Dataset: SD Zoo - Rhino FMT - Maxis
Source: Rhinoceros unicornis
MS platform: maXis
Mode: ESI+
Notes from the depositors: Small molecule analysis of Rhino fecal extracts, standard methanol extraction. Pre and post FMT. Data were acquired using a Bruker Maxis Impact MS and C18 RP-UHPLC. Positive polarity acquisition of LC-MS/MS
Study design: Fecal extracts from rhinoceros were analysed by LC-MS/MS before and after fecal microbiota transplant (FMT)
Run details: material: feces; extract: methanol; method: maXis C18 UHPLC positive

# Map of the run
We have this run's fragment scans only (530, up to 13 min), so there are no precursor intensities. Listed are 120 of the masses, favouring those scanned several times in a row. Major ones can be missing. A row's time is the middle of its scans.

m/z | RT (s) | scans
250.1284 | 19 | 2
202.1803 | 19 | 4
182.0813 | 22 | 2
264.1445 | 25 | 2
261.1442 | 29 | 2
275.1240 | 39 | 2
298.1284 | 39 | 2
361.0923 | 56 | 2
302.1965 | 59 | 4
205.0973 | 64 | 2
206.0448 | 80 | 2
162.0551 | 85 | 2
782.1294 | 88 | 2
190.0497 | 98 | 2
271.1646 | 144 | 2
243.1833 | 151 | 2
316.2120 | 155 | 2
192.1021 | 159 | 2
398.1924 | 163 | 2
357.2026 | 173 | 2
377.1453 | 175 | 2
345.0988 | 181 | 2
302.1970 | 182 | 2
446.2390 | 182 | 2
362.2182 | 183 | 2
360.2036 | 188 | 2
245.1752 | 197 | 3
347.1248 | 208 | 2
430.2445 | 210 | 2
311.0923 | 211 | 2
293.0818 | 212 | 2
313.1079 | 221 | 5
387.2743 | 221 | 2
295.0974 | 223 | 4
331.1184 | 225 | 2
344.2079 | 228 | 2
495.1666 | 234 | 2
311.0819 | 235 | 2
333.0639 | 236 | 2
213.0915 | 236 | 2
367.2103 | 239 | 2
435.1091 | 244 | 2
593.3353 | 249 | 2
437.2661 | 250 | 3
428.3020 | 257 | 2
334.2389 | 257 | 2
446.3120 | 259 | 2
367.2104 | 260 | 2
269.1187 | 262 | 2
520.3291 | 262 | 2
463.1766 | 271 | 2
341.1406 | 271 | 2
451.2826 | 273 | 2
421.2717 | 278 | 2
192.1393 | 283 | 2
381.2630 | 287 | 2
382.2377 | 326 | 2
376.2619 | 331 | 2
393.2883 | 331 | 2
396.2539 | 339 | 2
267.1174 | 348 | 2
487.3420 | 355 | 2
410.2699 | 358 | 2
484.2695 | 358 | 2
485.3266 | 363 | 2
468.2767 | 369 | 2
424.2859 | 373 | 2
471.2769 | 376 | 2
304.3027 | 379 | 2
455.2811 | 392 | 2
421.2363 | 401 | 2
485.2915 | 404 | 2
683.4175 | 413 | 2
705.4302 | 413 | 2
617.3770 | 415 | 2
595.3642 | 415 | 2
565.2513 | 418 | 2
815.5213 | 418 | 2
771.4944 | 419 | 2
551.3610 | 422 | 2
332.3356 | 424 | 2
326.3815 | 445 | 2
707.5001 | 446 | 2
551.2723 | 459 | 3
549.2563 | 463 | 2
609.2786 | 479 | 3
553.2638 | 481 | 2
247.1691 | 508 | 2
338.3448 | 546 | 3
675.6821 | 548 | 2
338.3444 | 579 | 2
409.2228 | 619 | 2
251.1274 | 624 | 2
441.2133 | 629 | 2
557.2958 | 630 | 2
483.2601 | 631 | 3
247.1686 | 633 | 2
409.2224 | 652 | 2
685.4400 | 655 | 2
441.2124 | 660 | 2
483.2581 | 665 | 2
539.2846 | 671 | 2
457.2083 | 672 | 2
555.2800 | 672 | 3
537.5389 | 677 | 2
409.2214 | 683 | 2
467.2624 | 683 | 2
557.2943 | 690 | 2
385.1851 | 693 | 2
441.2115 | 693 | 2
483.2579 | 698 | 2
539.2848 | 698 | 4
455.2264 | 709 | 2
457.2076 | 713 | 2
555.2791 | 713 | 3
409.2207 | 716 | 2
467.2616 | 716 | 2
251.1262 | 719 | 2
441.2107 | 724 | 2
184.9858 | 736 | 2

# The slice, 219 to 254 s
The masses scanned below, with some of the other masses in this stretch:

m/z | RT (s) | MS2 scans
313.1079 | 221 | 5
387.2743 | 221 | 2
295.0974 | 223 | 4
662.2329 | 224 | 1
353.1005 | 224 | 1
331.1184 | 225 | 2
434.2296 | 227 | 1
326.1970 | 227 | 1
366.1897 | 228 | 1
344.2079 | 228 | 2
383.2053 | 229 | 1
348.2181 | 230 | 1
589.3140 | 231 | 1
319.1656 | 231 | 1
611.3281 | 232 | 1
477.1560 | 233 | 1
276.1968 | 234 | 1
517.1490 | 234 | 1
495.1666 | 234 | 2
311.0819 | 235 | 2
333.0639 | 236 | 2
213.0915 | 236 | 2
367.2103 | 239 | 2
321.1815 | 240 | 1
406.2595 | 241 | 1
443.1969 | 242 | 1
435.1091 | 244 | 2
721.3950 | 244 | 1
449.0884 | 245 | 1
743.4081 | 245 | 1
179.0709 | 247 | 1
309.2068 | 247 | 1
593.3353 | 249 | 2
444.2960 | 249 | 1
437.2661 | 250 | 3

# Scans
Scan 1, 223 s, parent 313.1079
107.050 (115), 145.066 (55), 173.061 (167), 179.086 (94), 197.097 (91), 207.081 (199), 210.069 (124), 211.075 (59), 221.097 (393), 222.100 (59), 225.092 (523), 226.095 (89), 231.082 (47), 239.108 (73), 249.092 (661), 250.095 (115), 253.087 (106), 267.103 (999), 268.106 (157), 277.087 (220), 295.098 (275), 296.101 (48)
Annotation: Ion C18H17O5+, likely [M+H]+ of C18H16O5; structure open.
Peak assignments: 295.098 C18H15O4+ (loss of H2O); 277.087 C18H13O3+ (loss of 2 H2O); 267.103 C17H15O3+ (loss of CH2O2); 253.087 C16H13O3+ (loss of C2H4O2); 249.092 C17H13O2+ (loss of CH2O2 + H2O); 239.108 C16H15O2+ (loss of C2H2O3); 231.082 C17H11O+; 225.092 C15H13O2+ (loss of C3H4O3); 221.097 C16H13O+ (loss of C2H4O4); 211.075 C14H11O2+; 207.081 C15H11O+; 197.097 C14H13O+; 179.086 C14H11+; 173.061 C11H9O2+; 145.066 C10H9O+; 107.050 C7H7O+

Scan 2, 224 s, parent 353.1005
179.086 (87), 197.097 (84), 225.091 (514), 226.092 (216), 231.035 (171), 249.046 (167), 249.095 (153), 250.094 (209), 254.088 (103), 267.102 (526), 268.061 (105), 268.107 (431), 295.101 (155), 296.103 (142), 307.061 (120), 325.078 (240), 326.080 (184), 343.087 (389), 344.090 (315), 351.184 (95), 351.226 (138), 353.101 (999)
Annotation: Best ion formula, uncertain: C18H18NaO6+. Another ion of the same compound would help confirm this.

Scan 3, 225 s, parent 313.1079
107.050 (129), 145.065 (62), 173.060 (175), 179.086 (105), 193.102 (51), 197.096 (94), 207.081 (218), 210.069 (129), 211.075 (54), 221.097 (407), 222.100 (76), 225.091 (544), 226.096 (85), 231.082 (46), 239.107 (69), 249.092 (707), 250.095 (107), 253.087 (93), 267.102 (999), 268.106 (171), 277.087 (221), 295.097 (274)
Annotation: Ion C18H17O5+, likely [M+H]+ of C18H16O5; structure open.
Peak assignments: 295.097 C18H15O4+ (loss of H2O); 277.087 C18H13O3+ (loss of 2 H2O); 267.102 C17H15O3+ (loss of CH2O2); 253.087 C16H13O3+ (loss of C2H4O2); 249.092 C17H13O2+ (loss of CH2O2 + H2O); 239.107 C16H15O2+ (loss of C2H2O3); 231.082 C17H11O+; 225.091 C15H13O2+ (loss of C3H4O3); 221.097 C16H13O+ (loss of C2H4O4); 207.081 C15H11O+; 197.096 C14H13O+; 193.102 C15H13+; 179.086 C14H11+; 173.060 C11H9O2+; 145.065 C10H9O+; 107.050 C7H7O+

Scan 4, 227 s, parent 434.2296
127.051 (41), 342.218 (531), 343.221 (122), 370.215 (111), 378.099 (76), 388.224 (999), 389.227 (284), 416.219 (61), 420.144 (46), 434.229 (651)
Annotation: Best ion formula, uncertain: C22H32N3O6+. This scan alone may not settle the call.
Peak assignments: 434.229 precursor; 416.219 C22H30N3O5+ (loss of H2O); 388.224 C21H30N3O4+ (loss of CH2O2); 370.215 C21H28N3O3+ (loss of CH2O2 + H2O); 342.218 C20H28N3O2+ (loss of C2H4O4); 127.051 C5H7N2O2+

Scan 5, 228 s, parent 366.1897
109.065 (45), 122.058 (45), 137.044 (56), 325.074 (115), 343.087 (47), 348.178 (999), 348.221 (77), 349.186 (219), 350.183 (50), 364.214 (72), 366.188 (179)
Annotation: Ion C17H29NNaO6+, likely [M+Na]+ of C17H29NO6; structure open. Another ion of the same compound would help confirm this.
Peak assignments: 366.188 precursor; 348.178 C17H27NNaO5+ (loss of H2O); 137.044 C4H9O5+; 122.058 C5H9NNaO+; 109.065 C7H9O+

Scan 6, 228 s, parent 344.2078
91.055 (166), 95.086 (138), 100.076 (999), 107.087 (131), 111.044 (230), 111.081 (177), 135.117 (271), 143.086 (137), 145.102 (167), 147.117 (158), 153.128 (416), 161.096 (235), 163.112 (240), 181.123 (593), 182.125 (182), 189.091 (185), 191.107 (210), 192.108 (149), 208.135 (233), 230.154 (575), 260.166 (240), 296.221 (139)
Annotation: Appears at about the same time as scan 5, and the two masses fit one molecule, C17H29NO6, as [M+Na]+ there and [M+H]+ here. That would make the ion C17H30NO6+.
Peak assignments: 260.166 C16H22NO2+; 230.154 C15H20NO+; 208.135 C12H18NO2+; 189.091 C12H13O2+; 181.123 C11H17O2+; 163.112 C11H15O+; 161.096 C11H13O+; 153.128 C10H17O+; 147.117 C11H15+; 145.102 C11H13+; 143.086 C11H11+; 135.117 C10H15+; 111.081 C7H11O+; 111.044 C6H7O2+; 107.087 C8H11+; 100.076 C5H10NO+; 95.086 C7H11+; 91.055 C7H7+

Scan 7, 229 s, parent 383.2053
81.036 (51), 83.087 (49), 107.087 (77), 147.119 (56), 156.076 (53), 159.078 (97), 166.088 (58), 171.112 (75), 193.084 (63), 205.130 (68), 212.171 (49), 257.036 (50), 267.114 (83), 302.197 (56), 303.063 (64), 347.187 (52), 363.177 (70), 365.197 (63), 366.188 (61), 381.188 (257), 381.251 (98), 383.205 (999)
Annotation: Best ion formula, uncertain: C18H32NaO7+. The call may need more than this one scan.

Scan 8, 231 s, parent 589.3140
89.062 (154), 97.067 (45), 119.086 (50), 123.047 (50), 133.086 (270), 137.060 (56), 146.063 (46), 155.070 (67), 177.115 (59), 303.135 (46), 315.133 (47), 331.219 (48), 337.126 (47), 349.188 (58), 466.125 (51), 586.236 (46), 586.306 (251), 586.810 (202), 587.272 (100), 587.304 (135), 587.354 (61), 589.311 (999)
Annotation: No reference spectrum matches. Formula: undetermined. Small ions: 119.086 C9H11+.

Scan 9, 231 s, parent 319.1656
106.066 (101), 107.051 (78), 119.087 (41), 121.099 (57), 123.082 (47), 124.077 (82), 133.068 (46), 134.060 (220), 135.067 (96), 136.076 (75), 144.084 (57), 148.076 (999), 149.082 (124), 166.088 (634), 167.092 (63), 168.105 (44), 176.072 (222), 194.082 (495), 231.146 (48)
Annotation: Ion C17H23N2O4+, likely [M+H]+ of C17H22N2O4; structure open.
Peak assignments: 194.082 C10H12NO3+; 176.072 C10H10NO2+; 166.088 C9H12NO2+; 148.076 C9H10NO+; 136.076 C8H10NO+; 134.060 C8H8NO+; 124.077 C7H10NO+; 123.082 C8H11O+; 119.087 C9H11+; 106.066 C7H8N+

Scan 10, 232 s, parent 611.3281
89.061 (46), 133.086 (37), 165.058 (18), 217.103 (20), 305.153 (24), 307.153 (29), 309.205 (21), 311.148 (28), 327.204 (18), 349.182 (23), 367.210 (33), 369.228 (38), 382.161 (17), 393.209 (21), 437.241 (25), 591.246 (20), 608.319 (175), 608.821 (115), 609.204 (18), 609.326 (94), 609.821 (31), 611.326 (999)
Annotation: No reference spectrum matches. Formula: undetermined. Small ions: 89.061 C4H9O2+. Possible markers: 89.061 (polyethylene glycol unit).

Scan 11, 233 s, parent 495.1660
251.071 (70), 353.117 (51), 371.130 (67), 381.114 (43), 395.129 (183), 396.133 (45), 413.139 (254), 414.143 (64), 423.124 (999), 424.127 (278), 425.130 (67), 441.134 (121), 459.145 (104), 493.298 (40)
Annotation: Best ion formula, uncertain: C27H27O9+.
Peak assignments: 459.145 C27H23O7+ (loss of 2 H2O); 441.134 C27H21O6+ (loss of 3 H2O); 423.124 C27H19O5+; 413.139 C26H21O5+; 395.129 C26H19O4+; 381.114 C25H17O4+; 371.130 C24H19O4+; 353.117 C24H17O3+; 251.071 C16H11O3+

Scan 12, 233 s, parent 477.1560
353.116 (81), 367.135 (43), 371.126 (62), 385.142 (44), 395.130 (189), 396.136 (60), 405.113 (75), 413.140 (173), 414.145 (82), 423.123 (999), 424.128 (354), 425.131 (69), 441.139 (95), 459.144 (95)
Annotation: Ion C27H25O8+, likely [M+H]+ of C27H24O8; structure open.
Peak assignments: 459.144 C27H23O7+ (loss of H2O); 423.123 C27H19O5+ (loss of 3 H2O); 413.140 C26H21O5+ (loss of CH2O2 + H2O); 405.113 C27H17O4+; 395.130 C26H19O4+; 385.142 C25H21O4+ (loss of C2H4O4); 367.135 C25H19O3+; 353.116 C24H17O3+

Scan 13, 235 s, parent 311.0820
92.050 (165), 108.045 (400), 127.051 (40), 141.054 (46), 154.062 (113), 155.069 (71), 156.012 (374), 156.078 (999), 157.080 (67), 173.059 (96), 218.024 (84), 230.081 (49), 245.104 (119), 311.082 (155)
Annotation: Likely Sulfadimethoxine, COc1cc(NS(=O)(=O)c2ccc(N)cc2)nc(OC)n1 (C12H14N4O4S, [M+H]+).
Candidates for C12H14N4O4S [M+H]+, with the chance of each: Sulfadimethoxine, COc1cc(NS(=O)(=O)c2ccc(N)cc2)nc(OC)n1: 79%; sulphamoprine, COc1cc(OC)nc(NS(=O)(=O)c2ccc(N)cc2)n1: 9%; Sulfadoxine, COc1ncnc(NS(=O)(=O)c2ccc(N)cc2)c1OC: 5%; none of these: 7%
Peak assignments: 311.082 precursor; 245.104 C12H13N4O2+ (loss of H2O2S); 218.024 C6H8N3O4S+ (piece *S(=O)(=O)Nc1cc(OC)nc(OC)n1); 156.078 C6H10N3O2+ (piece *Nc1cc(OC)nc(OC)n1); 156.012 C6H6NO2S+ (piece *S(=O)(=O)c1ccc(N)cc1); 154.062 C6H8N3O2+ (piece *Nc1cc(OC)nc(OC)n1); 127.051 C5H7N2O2+; 108.045 C6H6NO+; 92.050 C6H6N+ (piece *c1ccc(N)cc1)

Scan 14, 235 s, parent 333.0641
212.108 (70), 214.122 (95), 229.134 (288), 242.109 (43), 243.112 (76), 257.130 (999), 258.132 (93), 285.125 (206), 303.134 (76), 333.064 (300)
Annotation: Appears at about the same time as scan 13, and the two masses fit one molecule, C12H14N4O4S, as [M+H]+ there and [M+Na]+ here. So this ion is probably C12H14N4NaO4S+.

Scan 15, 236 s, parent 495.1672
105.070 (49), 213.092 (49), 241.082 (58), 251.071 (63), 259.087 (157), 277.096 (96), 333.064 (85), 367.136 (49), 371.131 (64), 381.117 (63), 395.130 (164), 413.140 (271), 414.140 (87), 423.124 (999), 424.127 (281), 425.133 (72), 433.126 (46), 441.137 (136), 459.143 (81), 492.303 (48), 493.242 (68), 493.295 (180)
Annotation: Best ion formula, uncertain: C27H27O9+.
Peak assignments: 459.143 C27H23O7+ (loss of 2 H2O); 441.137 C27H21O6+ (loss of 3 H2O); 423.124 C27H19O5+; 413.140 C26H21O5+; 395.130 C26H19O4+; 381.117 C18H21O9+; 371.131 C24H19O4+; 367.136 C25H19O3+; 333.064 C16H13O8+; 251.071 C16H11O3+; 213.092 C14H13O2+; 105.070 C8H9+

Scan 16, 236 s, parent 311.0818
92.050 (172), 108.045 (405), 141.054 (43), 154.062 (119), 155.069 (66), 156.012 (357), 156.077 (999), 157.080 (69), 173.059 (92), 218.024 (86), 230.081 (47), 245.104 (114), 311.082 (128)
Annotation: Likely Sulfadimethoxine, COc1cc(NS(=O)(=O)c2ccc(N)cc2)nc(OC)n1 (C12H14N4O4S, [M+H]+).
Candidates for C12H14N4O4S [M+H]+, with the chance of each: Sulfadimethoxine, COc1cc(NS(=O)(=O)c2ccc(N)cc2)nc(OC)n1: 79%; sulphamoprine, COc1cc(OC)nc(NS(=O)(=O)c2ccc(N)cc2)n1: 9%; Sulfadoxine, COc1ncnc(NS(=O)(=O)c2ccc(N)cc2)c1OC: 5%; none of these: 7%
Peak assignments: 311.082 precursor; 245.104 C12H13N4O2+ (loss of H2O2S); 218.024 C6H8N3O4S+ (piece *S(=O)(=O)Nc1cc(OC)nc(OC)n1); 156.077 C6H10N3O2+ (piece *Nc1cc(OC)nc(OC)n1); 156.012 C6H6NO2S+ (piece *S(=O)(=O)c1ccc(N)cc1); 154.062 C6H8N3O2+ (piece *Nc1cc(OC)nc(OC)n1); 141.054 C7H9O3+; 108.045 C6H6NO+; 92.050 C6H6N+ (piece *c1ccc(N)cc1)

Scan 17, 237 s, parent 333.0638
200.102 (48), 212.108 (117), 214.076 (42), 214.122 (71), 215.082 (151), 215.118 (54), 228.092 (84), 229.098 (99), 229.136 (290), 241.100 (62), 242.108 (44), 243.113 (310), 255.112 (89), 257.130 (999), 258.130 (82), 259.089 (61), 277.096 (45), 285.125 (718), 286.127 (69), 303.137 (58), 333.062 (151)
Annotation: Comes out with scan 13, and the two masses fit one molecule, C12H14N4O4S, as [M+H]+ there and [M+Na]+ here. That would make the ion C12H14N4NaO4S+.

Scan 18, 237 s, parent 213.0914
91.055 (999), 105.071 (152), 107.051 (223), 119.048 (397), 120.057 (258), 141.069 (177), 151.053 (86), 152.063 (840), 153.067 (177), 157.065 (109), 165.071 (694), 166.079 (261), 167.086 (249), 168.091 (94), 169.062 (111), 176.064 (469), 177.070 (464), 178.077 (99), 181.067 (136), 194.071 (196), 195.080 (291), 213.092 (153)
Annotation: Ion C14H13O2+, likely [M+H]+ of C14H12O2; structure open.
Candidates for C14H12O2 [M+H]+, with the chance of each: 3-[(E)-2-(4-hydroxyphenyl)ethenyl]phenol, Oc1ccc(C=Cc2cccc(O)c2)cc1: 8%; stilbene-4,4'-diol, Oc1ccc(C=Cc2ccc(O)cc2)cc1: 7%; none of these: 85%
Peak assignments: 213.092 precursor; 195.080 C14H11O+ (loss of H2O); 177.070 C14H9+ (loss of 2 H2O); 167.086 C13H11+ (loss of CH2O2); 165.071 C13H9+ (loss of CH4O2); 157.065 C11H9O+ (loss of C3H4O); 141.069 C11H9+ (loss of C3H4O2); 119.048 C8H7O+ (loss of C6H6O); 105.071 C8H9+; 91.055 C7H7+

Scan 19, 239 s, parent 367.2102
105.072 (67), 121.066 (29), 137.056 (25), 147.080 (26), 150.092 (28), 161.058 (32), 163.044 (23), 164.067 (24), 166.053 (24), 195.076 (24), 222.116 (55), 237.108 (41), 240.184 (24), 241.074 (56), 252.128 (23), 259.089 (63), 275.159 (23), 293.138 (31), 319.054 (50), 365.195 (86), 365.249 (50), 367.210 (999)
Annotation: Best ion formula, uncertain: C18H32NaO6+. This scan alone may not settle the call.

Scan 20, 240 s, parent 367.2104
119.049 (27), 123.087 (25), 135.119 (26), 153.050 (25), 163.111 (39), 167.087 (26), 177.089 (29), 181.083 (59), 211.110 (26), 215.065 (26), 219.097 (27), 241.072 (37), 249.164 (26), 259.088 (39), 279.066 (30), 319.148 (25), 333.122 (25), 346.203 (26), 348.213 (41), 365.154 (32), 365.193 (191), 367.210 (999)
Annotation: Best ion formula, uncertain: C18H32NaO6+. This scan alone may not settle the call.

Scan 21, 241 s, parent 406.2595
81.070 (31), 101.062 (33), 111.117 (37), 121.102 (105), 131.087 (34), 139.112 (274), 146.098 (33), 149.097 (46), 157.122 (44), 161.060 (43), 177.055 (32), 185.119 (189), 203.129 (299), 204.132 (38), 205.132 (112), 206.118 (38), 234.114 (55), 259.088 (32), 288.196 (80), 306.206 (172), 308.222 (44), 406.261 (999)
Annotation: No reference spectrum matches. Ranked ion formulas (unconfirmed): C23H36NO5+, score 0.69. If C23H36NO5+: assigned product ions: 308.222 C18H30NO3+, 306.206 C18H28NO3+, 288.196 C18H26NO2+, 234.114 C13H16NO3+, 206.118 C12H16NO2+, 203.129 C10H19O4+, 185.119 C10H17O3+, 177.055 C10H9O3+, 161.060 C10H9O2+, 157.122 C9H17O2+, 149.097 C10H13O+, 146.098 C10H12N+, 139.112 C9H15O+, 131.087 C10H11+, 121.102 C9H13+, 111.117 C8H15+, 81.070 C6H9+.

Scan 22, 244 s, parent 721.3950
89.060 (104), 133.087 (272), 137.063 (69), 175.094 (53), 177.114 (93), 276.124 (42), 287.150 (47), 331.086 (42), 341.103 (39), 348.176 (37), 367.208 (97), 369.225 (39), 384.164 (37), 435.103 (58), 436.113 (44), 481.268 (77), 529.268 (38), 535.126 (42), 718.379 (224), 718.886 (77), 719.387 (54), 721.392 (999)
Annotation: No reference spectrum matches. Formula: undetermined. Small ions: 89.060 C4H9O2+. Possible markers: 89.060 (polyethylene glycol unit).

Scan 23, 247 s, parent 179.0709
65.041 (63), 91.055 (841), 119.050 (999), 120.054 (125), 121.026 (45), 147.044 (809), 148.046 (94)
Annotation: Tentatively Methyl 4-hydroxycinnamate, COC(=O)C=Cc1ccc(O)cc1 (C10H10O3, [M+H]+).
Candidates for C10H10O3 [M+H]+, with the chance of each: Methyl 4-hydroxycinnamate, COC(=O)C=Cc1ccc(O)cc1: 68%; none of these: 32%
Peak assignments: 147.044 C9H7O2+ (loss of CH4O); 119.050 C8H7O+ (loss of C2H4O2); 91.055 C7H7+ (loss of C3H4O3)

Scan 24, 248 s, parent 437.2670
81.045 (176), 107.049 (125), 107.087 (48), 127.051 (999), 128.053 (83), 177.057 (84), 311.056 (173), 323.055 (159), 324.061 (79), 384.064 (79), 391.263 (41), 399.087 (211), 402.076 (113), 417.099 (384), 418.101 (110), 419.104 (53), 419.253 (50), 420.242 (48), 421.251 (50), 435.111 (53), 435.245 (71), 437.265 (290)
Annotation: Best ion formula, uncertain: C23H37N2O6+. This scan alone may not settle the call.
Peak assignments: 437.265 precursor; 420.242 C23H34NO6+ (loss of NH3); 419.253 C23H35N2O5+ (loss of H2O); 391.263 C22H35N2O4+ (loss of CH2O2); 127.051 C5H7N2O2+; 107.087 C8H11+; 107.049 C7H7O+; 81.045 C4H5N2+

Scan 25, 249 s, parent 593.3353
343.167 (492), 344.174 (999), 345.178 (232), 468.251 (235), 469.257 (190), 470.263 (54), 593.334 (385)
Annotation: Ion C33H45N4O6+, likely [M+H]+ of C33H44N4O6; structure open. Likely class: Tetrapyrroles and derivatives.
Candidates for C33H44N4O6 [M+H]+, with the chance of each: CCC1=C(C)C(Cc2[nH]c(C=C3N=C(CC4NC(=O)C(C)C4CC)C(C)=C3CCC(=O)O)c(CCC(=O)O)c2C)NC1=O (in silico): 16%; none of these: 84%
Peak assignments: 593.334 precursor; 470.263 C26H36N3O5+; 469.257 C28H37O6+; 468.251 C26H34N3O5+; 343.167 C19H23N2O4+

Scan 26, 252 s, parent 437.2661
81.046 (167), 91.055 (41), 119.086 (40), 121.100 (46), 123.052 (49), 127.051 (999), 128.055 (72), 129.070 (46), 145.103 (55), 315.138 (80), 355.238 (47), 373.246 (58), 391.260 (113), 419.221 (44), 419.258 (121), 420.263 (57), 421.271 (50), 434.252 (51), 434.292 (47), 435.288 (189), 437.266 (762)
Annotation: Best ion formula, uncertain: C23H37N2O6+. This scan alone may not settle the call.
Peak assignments: 437.266 precursor; 419.258 C23H35N2O5+ (loss of H2O); 391.260 C22H35N2O4+ (loss of CH2O2); 355.238 C22H31N2O2+; 129.070 C10H9+; 127.051 C5H7N2O2+; 119.086 C9H11+; 91.055 C7H7+; 81.046 C4H5N2+

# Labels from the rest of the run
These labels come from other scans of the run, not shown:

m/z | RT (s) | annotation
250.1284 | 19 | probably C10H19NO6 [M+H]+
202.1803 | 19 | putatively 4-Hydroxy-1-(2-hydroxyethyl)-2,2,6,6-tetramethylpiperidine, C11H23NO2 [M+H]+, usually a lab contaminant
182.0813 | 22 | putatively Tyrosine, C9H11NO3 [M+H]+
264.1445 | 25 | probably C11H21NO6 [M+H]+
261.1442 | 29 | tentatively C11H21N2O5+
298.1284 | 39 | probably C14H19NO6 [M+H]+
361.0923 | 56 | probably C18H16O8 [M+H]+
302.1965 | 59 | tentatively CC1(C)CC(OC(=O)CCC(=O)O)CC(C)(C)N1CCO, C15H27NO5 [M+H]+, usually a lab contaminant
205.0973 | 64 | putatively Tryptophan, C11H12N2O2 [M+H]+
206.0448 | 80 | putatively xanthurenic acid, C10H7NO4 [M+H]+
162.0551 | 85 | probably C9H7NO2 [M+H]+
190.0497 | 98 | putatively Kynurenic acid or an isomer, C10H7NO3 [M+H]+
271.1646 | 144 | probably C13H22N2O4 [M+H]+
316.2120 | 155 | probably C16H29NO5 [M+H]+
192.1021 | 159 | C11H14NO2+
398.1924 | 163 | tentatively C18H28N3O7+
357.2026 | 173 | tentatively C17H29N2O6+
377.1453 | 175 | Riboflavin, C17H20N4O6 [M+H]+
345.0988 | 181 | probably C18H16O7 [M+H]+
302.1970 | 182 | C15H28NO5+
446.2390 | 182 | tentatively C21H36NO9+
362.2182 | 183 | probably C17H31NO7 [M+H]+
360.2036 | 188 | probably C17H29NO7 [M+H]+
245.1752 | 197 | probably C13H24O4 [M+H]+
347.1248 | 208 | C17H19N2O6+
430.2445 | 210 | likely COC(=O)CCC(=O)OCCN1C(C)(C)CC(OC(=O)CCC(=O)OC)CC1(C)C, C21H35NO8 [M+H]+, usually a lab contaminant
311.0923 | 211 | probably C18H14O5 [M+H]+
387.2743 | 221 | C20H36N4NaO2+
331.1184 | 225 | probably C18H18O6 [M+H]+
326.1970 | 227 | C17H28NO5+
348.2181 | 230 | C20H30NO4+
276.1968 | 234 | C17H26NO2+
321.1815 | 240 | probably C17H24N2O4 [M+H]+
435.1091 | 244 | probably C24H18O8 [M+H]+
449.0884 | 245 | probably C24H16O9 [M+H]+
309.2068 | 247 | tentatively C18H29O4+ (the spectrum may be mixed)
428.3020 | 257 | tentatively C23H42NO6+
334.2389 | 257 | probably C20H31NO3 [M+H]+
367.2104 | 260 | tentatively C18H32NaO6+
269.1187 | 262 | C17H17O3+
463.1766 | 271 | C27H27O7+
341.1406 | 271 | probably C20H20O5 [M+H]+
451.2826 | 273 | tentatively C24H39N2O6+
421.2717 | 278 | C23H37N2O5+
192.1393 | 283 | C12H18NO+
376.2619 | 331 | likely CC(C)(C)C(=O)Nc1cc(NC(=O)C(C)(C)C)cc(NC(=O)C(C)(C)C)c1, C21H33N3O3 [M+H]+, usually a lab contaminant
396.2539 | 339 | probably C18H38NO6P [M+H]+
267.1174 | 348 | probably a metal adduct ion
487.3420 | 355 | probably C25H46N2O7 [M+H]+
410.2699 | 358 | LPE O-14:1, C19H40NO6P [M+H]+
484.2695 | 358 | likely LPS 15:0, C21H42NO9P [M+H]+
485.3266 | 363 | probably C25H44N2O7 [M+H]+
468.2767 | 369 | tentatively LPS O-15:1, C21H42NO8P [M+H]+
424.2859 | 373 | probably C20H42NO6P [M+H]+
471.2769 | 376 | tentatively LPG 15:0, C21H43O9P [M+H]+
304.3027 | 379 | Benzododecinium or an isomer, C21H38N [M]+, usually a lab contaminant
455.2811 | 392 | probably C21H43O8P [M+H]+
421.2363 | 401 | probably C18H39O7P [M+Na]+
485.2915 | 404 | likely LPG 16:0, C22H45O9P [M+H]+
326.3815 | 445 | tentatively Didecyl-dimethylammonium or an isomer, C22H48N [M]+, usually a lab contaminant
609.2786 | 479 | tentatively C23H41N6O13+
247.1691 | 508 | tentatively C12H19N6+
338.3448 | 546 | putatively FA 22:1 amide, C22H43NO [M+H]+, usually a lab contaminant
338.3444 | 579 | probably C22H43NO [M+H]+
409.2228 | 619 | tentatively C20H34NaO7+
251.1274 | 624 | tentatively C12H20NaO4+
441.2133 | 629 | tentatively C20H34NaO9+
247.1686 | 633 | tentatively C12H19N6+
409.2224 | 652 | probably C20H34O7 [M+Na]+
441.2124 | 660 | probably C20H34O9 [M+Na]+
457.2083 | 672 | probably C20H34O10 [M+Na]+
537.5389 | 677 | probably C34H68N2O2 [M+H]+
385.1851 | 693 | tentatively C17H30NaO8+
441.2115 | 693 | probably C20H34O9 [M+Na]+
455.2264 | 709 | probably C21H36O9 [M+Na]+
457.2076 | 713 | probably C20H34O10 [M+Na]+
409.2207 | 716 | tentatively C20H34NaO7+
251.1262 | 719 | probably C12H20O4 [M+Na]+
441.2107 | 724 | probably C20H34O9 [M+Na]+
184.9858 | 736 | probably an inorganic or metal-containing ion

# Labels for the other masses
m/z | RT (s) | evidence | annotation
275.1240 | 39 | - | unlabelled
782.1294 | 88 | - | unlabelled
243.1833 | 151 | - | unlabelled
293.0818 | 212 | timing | probably [M+H-H2O]+ of the molecule that gives 311.0923 (C18H14O5)
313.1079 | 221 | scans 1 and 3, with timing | probably [M+H-H2O]+ of the molecule that gives 331.1184 (C18H18O6)
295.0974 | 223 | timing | probably [M+H-2H2O]+ of the molecule that gives 331.1184 (C18H18O6)
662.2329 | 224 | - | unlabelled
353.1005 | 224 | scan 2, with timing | probably [M+Na]+ of the molecule that gives 331.1184 (C18H18O6)
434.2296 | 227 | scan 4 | tentatively C22H32N3O6+
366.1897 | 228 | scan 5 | probably C17H29NO6 [M+Na]+
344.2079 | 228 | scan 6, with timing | probably [M+H]+ of the molecule that gives 366.1897 (C17H29NO6)
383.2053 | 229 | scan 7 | tentatively C18H32NaO7+
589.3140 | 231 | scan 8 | unlabelled
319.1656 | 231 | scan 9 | probably C17H22N2O4 [M+H]+
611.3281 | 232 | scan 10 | unlabelled
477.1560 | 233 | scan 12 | probably C27H24O8 [M+H]+
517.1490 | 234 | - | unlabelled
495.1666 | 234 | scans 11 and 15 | tentatively C27H27O9+
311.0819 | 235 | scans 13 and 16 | likely Sulfadimethoxine, C12H14N4O4S [M+H]+, often an added standard
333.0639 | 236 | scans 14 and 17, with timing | probably [M+Na]+ of the molecule that gives 311.0819 (likely Sulfadimethoxine), often an added standard
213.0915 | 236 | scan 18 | probably C14H12O2 [M+H]+
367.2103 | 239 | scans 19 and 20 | tentatively C18H32NaO6+
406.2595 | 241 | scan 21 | unlabelled
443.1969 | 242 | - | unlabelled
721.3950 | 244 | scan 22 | unlabelled
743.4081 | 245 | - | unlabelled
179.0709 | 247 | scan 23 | tentatively Methyl 4-hydroxycinnamate, C10H10O3 [M+H]+
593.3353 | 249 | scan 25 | probably C33H44N4O6 [M+H]+
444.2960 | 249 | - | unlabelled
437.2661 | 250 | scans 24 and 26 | tentatively C23H37N2O6+
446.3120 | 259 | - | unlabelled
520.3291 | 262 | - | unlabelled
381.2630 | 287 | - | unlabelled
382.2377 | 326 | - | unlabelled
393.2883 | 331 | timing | probably [M+NH4]+ of the molecule that gives 376.2619 (C21H33N3O3), usually a lab contaminant
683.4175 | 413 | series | probably a PEG-type polymer or detergent, in a series 44.026 Da apart in neutral mass
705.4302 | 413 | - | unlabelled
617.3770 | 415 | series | probably a PEG-type polymer or detergent, in a series 44.026 Da apart in neutral mass
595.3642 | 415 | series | probably a PEG-type polymer or detergent, in a series 44.026 Da apart in neutral mass
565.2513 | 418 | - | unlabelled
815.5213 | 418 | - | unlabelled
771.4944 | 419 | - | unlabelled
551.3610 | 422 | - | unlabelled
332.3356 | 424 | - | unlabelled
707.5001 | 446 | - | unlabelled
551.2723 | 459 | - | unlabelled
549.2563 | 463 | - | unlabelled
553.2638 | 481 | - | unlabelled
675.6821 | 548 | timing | probably [2M+H]+ of the molecule that gives 338.3448 (putatively FA 22:1 amide), usually a lab contaminant
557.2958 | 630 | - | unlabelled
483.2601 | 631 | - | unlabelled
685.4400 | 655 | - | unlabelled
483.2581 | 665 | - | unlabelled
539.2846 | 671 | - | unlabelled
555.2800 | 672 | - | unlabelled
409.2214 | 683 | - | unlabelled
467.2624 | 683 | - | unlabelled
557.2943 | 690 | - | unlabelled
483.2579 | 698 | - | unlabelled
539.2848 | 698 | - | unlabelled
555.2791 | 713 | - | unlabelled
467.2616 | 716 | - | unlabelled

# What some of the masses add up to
- At 211 s, 2 masses probably come from one molecule, C18H14O5: 311.0923 [M+H]+ and 293.0818 [M+H-H2O]+.
- At 225 s, 4 masses probably come from one molecule, C18H18O6: 331.1184 [M+H]+, 353.1005 [M+Na]+, 313.1079 [M+H-H2O]+ and 295.0974 [M+H-2H2O]+.
- At 228 s, 2 masses probably come from one molecule, C17H29NO6: 366.1897 [M+Na]+ and 344.2079 [M+H]+.
- At 235 s, 2 masses probably come from one molecule, likely Sulfadimethoxine (C12H14N4O4S), often an added standard: 311.0819 [M+H]+ and 333.0639 [M+Na]+.
- At 331 s, 2 masses probably come from one molecule, likely CC(C)(C)C(=O)Nc1cc(NC(=O)C(C)(C)C)cc(NC(=O)C(C)(C)C)c1 (C21H33N3O3), usually a lab contaminant: 376.2619 [M+H]+ and 393.2883 [M+NH4]+.
- At 546 s, 2 masses probably come from one molecule, putatively FA 22:1 amide (C22H43NO), usually a lab contaminant: 338.3448 [M+H]+ and 675.6821 [2M+H]+.